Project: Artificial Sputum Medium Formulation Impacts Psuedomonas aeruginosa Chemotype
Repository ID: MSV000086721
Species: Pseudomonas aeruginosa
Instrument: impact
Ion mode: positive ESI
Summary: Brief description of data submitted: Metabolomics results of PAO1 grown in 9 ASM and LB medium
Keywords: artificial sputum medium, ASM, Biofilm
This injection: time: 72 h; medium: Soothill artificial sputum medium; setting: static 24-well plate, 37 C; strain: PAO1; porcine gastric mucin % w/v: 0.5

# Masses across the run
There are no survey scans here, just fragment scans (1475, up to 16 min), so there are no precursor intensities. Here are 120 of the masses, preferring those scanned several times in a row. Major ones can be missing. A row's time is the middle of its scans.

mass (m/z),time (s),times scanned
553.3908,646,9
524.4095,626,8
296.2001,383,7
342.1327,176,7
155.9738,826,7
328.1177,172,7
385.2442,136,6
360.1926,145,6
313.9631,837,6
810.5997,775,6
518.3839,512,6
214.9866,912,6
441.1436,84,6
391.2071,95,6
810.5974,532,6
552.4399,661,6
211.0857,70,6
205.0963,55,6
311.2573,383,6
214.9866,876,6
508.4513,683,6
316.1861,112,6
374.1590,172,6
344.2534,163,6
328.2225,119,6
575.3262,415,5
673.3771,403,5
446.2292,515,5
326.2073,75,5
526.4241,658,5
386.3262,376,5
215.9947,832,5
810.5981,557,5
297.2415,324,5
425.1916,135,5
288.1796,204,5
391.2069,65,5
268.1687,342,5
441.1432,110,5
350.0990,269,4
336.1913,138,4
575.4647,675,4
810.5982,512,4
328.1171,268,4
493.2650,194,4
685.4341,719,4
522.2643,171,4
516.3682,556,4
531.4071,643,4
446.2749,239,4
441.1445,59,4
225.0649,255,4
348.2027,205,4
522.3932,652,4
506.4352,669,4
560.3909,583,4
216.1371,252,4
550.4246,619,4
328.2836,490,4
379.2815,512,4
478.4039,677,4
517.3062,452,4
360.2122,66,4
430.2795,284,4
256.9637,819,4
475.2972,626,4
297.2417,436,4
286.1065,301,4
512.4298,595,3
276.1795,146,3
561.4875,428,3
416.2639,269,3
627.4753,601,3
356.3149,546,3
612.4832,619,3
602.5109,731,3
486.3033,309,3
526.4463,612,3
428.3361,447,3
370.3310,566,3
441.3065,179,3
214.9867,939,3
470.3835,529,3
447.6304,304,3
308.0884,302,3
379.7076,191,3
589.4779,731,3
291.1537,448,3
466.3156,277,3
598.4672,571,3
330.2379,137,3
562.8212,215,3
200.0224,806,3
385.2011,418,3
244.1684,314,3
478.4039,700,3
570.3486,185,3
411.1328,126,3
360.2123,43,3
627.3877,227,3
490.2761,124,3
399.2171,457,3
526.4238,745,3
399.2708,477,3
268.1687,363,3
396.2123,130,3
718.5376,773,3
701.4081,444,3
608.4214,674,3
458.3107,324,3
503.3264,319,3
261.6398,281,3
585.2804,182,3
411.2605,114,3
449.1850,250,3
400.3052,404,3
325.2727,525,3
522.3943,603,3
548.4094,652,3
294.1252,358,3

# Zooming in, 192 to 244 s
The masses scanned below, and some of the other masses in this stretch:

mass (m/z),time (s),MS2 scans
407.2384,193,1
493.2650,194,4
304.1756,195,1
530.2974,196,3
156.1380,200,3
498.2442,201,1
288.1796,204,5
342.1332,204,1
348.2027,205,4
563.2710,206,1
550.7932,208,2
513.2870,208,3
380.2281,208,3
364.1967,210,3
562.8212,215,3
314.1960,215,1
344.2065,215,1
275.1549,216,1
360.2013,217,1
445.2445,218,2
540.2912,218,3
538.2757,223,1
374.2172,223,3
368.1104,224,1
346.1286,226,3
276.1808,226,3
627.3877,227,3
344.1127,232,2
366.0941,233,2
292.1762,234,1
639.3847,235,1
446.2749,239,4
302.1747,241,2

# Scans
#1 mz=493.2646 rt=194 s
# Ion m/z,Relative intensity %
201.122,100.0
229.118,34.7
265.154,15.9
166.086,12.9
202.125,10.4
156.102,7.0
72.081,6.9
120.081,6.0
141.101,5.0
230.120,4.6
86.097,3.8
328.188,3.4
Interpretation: Ion C24H37N4O7+, likely [M+H]+ of C24H36N4O7; structure open.
Possible structures for C24H36N4O7 [M+H]+ (probability): CCC(C)C(NC(=O)C(N)CC(=O)O)C(=O)NC(C(=O)NC(Cc1ccccc1)C(=O)O)C(C)C (in silico), p=8%; CC(C)CC(NC(=O)C(N)CC(=O)O)C(=O)NC(C(=O)NC(Cc1ccccc1)C(=O)O)C(C)C (in silico), p=3%; none of these, p=89%
Peak formulas, by exact mass: 265.154 = C14H21N2O3+; 229.118 = C10H17N2O4+; 201.122 = C9H17N2O3+; 166.086 = C9H12NO2+; 156.102 = C8H14NO2+; 141.101 = C7H13N2O+; 120.081 = C8H10N+; 72.081 = C4H10N+

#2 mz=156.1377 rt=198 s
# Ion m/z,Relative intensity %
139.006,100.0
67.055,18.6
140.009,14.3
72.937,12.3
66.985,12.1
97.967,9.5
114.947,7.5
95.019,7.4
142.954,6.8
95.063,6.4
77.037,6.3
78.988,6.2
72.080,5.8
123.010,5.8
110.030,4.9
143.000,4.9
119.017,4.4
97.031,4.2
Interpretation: Tentative composition C9H18NO+. A better scan would help confirm this. Some main peaks are unassigned, so the spectrum may be mixed.

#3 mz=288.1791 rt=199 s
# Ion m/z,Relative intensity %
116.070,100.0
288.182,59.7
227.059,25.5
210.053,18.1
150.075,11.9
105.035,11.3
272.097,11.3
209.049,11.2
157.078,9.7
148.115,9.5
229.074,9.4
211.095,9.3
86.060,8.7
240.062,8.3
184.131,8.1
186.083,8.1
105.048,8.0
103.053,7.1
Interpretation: Formula candidates: C14H26NO5+ 0.12. Low-mass fragments fit 116.070 C5H10NO2+, 103.053 C8H7+, 86.060 C4H8NO+.

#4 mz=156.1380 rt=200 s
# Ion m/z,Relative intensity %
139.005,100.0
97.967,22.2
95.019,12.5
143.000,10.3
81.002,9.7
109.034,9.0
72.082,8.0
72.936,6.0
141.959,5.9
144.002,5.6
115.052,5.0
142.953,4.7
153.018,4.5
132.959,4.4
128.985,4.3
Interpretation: Tentative composition C9H18NO+. Some main peaks are unassigned, so the spectrum may be mixed.

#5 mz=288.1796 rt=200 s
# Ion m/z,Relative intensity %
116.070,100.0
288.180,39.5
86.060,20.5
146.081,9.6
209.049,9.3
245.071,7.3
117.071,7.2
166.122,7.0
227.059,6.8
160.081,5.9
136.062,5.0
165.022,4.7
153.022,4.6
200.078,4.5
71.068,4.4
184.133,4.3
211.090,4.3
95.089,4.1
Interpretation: Ion C14H26NO5+, likely [M+H]+ of C14H25NO5; structure open.
Peak formulas, by exact mass: 288.180 = C14H26NO5+ precursor; 184.133 = C10H18NO2+; 166.122 = C10H16NO+; 146.081 = C6H12NO3+; 116.070 = C5H10NO2+; 86.060 = C4H8NO+

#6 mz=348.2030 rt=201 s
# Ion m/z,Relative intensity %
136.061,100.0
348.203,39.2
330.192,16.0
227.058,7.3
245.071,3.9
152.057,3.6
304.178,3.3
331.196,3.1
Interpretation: Ion C17H26N5O3+, likely [M+H]+ of C17H25N5O3; structure open.
Possible structures for C17H25N5O3 [M+H]+ (probability): O=C(O)CCCCCCCCCCC(=O)Nc1ncnc2nc[nH]c12 (in silico), p=16%; none of these, p=84%
Peak formulas, by exact mass: 348.203 = C17H26N5O3+ precursor; 330.192 = C17H24N5O2+; 136.061 = C5H6N5+

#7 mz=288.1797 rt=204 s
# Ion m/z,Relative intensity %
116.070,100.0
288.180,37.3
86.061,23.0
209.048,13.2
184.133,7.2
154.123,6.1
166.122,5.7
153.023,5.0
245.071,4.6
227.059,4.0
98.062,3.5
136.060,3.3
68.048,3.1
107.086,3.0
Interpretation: Tentative composition C14H26NO5+.
Peak formulas, by exact mass: 288.180 = C14H26NO5+ precursor; 184.133 = C10H18NO2+; 166.122 = C10H16NO+; 154.123 = C9H16NO+; 116.070 = C5H10NO2+; 86.061 = C4H8NO+

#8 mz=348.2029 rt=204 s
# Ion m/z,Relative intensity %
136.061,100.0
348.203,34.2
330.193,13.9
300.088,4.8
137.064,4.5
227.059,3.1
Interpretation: Ion C17H26N5O3+, likely [M+H]+ of C17H25N5O3; structure open.
Possible structures for C17H25N5O3 [M+H]+ (probability): O=C(O)CCCCCCCCCCC(=O)Nc1ncnc2nc[nH]c12 (in silico), p=16%; none of these, p=84%
Peak formulas, by exact mass: 348.203 = C17H26N5O3+ precursor; 330.193 = C17H24N5O2+; 136.061 = C5H6N5+

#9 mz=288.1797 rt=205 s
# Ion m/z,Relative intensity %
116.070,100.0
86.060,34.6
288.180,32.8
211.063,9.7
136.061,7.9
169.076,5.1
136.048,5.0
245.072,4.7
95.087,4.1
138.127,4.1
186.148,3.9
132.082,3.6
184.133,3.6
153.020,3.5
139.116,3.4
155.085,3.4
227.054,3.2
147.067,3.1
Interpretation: Ion C14H26NO5+, likely [M+H]+ of C14H25NO5; structure open.
Peak formulas, by exact mass: 288.180 = C14H26NO5+ precursor; 138.127 = C9H16N+; 136.061 = C4H10NO4+; 116.070 = C5H10NO2+; 86.060 = C4H8NO+

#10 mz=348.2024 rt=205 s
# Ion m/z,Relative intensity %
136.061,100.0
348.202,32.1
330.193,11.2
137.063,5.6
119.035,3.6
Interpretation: Ion C17H26N5O3+, likely [M+H]+ of C17H25N5O3; structure open.
Possible structures for C17H25N5O3 [M+H]+ (probability): O=C(O)CCCCCCCCCCC(=O)Nc1ncnc2nc[nH]c12 (in silico), p=16%; none of these, p=84%
Peak formulas, by exact mass: 348.202 = C17H26N5O3+ precursor; 330.193 = C17H24N5O2+; 136.061 = C5H6N5+

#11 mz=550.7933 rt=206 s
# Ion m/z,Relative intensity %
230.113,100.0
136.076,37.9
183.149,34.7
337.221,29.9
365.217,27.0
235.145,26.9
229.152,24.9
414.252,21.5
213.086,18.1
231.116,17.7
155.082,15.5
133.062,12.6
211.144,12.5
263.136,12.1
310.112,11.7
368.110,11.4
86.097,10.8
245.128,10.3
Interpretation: Low-mass fragments fit 86.097 C5H12N+.

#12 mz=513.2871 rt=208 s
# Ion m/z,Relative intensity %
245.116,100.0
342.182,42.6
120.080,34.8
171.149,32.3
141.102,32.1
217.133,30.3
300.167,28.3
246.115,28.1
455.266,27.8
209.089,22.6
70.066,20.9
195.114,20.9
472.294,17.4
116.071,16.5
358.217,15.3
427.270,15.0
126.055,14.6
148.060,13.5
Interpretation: Low-mass fragments fit 141.102 C7H13N2O+, 126.055 C6H8NO2+, 120.080 C8H10N+, 116.071 C5H10NO2+. Possible markers: 120.080 (phenylalanine immonium).

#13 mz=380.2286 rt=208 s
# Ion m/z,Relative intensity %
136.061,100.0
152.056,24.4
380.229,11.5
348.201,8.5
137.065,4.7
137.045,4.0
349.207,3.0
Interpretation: Not annotated.

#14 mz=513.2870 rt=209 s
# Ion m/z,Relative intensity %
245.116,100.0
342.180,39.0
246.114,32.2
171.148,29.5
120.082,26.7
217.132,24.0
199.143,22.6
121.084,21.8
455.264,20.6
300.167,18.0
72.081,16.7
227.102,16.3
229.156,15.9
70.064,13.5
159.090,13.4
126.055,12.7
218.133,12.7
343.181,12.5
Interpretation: Low-mass fragments fit 126.055 C6H8NO2+, 72.081 C4H10N+, 70.064 C4H8N+.

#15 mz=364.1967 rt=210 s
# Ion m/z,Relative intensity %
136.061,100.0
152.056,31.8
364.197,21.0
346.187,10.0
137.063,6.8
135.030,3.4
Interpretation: Ion C17H26N5O4+, likely [M+H]+ of C17H25N5O4; structure open.
Peak formulas, by exact mass: 364.197 = C17H26N5O4+ precursor; 346.187 = C17H24N5O3+; 152.056 = C5H6N5O+

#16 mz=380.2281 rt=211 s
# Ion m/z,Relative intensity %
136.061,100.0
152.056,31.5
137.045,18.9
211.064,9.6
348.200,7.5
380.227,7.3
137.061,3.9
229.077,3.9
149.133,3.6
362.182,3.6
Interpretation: Unknown.

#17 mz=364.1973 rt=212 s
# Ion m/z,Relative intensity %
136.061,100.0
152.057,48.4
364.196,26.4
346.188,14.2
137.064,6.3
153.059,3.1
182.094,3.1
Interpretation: Ion C17H26N5O4+, likely [M+H]+ of C17H25N5O4; structure open.
Peak formulas, by exact mass: 364.196 = C17H26N5O4+ precursor; 346.188 = C17H24N5O3+; 152.057 = C5H6N5O+; 136.061 = C5H6N5+

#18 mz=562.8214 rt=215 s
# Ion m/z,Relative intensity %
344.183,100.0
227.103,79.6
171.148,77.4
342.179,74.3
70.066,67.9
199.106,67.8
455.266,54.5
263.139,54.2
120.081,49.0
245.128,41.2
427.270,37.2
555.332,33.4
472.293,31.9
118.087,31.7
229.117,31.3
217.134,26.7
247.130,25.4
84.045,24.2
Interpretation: Low-mass fragments fit 120.081 C8H10N+, 118.087 C5H12NO2+, 84.045 C4H6NO+. Possible markers: 120.081 (phenylalanine immonium), 84.045 (glutamate or glutamine fragment).

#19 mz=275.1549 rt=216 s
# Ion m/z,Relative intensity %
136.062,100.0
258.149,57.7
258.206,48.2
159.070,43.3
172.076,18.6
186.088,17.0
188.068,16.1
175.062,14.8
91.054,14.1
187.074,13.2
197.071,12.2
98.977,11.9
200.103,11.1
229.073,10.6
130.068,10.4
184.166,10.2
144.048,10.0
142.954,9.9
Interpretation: Low-mass fragments fit 91.054 C7H7+.

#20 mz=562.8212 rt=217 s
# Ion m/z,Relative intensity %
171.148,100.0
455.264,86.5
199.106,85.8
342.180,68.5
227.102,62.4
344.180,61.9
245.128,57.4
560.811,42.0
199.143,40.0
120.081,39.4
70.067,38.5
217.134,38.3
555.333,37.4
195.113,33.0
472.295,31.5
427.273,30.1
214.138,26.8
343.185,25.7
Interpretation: Low-mass fragments fit 120.081 C8H10N+. Possible markers: 120.081 (phenylalanine immonium).

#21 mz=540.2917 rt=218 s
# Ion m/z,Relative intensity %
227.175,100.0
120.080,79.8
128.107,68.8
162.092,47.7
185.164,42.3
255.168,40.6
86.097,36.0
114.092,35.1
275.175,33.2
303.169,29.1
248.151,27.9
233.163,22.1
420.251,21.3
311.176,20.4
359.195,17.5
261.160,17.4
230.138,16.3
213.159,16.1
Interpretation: Low-mass fragments fit 128.107 C7H14NO+, 120.080 C8H10N+, 114.092 C6H12NO+, 86.097 C5H12N+. Possible markers: 120.080 (phenylalanine immonium), 86.097 (leucine or isoleucine immonium).

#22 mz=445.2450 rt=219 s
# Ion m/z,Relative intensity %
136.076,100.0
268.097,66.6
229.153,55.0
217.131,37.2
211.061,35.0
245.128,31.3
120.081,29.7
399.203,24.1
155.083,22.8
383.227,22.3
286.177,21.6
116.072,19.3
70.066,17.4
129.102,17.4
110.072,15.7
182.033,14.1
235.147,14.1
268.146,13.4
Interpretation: Mass differences fit C2H6O to 399.203. Low-mass fragments fit 136.076 C8H10NO+, 120.081 C8H10N+, 70.066 C4H8N+. Possible markers: 136.076 (tyrosine immonium), 120.081 (phenylalanine immonium), 70.066 (proline immonium).

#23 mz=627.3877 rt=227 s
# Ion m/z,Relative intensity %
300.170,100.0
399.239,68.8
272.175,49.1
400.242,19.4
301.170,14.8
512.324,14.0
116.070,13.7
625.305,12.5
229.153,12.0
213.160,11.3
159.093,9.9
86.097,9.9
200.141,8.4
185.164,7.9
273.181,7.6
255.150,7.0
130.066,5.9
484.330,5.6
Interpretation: Ion C33H51N6O6+, likely [M+H]+ of C33H50N6O6; structure open. Class: Polypeptides.
Peak formulas, by exact mass: 484.330 = C32H42N3O+; 399.239 = C22H31N4O3+; 301.170 = C21H21N2+; 300.170 = C17H22N3O2+; 272.175 = C16H22N3O+; 255.150 = C16H19N2O+; 229.153 = C11H21N2O3+; 213.160 = C11H21N2O2+; 185.164 = C10H21N2O+; 116.070 = C5H10NO2+; 86.097 = C5H12N+

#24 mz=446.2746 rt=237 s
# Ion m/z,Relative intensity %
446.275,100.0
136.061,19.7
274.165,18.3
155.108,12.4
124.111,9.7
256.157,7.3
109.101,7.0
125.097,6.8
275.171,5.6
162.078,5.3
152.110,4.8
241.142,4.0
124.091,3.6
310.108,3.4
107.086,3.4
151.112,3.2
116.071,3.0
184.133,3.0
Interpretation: Low-mass fragments fit 151.112 C10H15O+, 125.097 C8H13O+, 116.071 C5H10NO2+, 109.101 C8H13+, 107.086 C8H11+.

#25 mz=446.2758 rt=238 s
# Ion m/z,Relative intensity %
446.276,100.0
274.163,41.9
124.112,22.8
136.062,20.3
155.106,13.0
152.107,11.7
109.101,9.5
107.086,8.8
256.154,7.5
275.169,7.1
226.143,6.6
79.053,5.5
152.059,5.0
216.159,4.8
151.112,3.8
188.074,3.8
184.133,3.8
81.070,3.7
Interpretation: Low-mass fragments fit 151.112 C10H15O+, 124.112 C8H14N+, 109.101 C8H13+, 107.086 C8H11+, 81.070 C6H9+, 79.053 C6H7+.

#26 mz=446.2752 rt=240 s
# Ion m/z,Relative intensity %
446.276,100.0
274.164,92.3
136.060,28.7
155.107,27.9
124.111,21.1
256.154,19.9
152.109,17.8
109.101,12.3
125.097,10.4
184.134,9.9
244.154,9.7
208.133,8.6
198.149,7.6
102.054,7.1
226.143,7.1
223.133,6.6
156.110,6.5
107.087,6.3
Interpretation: Formula candidates: C22H40NO8+ 0.13. Low-mass fragments fit 155.107 C9H15O2+, 109.101 C8H13+, 102.054 C4H8NO2+.

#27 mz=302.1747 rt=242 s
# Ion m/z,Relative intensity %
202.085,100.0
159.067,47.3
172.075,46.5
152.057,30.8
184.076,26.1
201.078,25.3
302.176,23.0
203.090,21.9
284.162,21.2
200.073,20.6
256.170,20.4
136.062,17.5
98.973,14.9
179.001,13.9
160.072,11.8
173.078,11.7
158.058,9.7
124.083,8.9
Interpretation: Ion C18H24NO3+, likely [M+H]+ of C18H23NO3; structure open.
Possible structures for C18H23NO3 [M+H]+ (probability): COC1(CC=C(C)C)c2nc3occc3c(C)c2CCC1O, p=20%; none of these, p=80%
Peak formulas, by exact mass: 302.176 = C18H24NO3+ precursor; 256.170 = C17H22NO+; 202.085 = C12H12NO2+; 201.078 = C12H11NO2+•; 184.076 = C12H10NO+; 172.075 = C11H10NO+; 159.067 = C10H9NO+•

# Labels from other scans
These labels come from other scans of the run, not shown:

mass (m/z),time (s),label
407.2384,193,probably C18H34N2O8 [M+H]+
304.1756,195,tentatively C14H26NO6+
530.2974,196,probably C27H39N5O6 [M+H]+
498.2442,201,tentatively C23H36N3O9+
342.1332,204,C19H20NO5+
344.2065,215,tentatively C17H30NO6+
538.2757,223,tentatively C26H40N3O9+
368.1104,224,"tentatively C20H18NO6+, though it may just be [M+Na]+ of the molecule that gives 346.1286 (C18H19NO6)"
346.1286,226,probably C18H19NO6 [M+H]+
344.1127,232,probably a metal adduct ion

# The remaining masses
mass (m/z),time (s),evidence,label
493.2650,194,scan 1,probably C24H36N4O7 [M+H]+
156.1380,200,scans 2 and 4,tentatively C9H18NO+ (the spectrum may be mixed)
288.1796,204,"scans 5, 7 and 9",probably C14H25NO5 [M+H]+
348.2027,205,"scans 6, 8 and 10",probably C17H25N5O3 [M+H]+
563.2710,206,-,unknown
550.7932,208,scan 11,unknown
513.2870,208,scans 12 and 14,unknown
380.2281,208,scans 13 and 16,unknown
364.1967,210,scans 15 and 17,probably C17H25N5O4 [M+H]+
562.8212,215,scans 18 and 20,unknown
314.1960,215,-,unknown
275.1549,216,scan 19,unknown
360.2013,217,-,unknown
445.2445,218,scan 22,unknown
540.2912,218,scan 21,unknown
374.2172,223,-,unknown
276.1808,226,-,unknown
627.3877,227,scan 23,probably C33H50N6O6 [M+H]+
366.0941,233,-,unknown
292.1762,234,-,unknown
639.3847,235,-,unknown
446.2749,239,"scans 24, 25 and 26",unknown
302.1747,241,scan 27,probably C18H23NO3 [M+H]+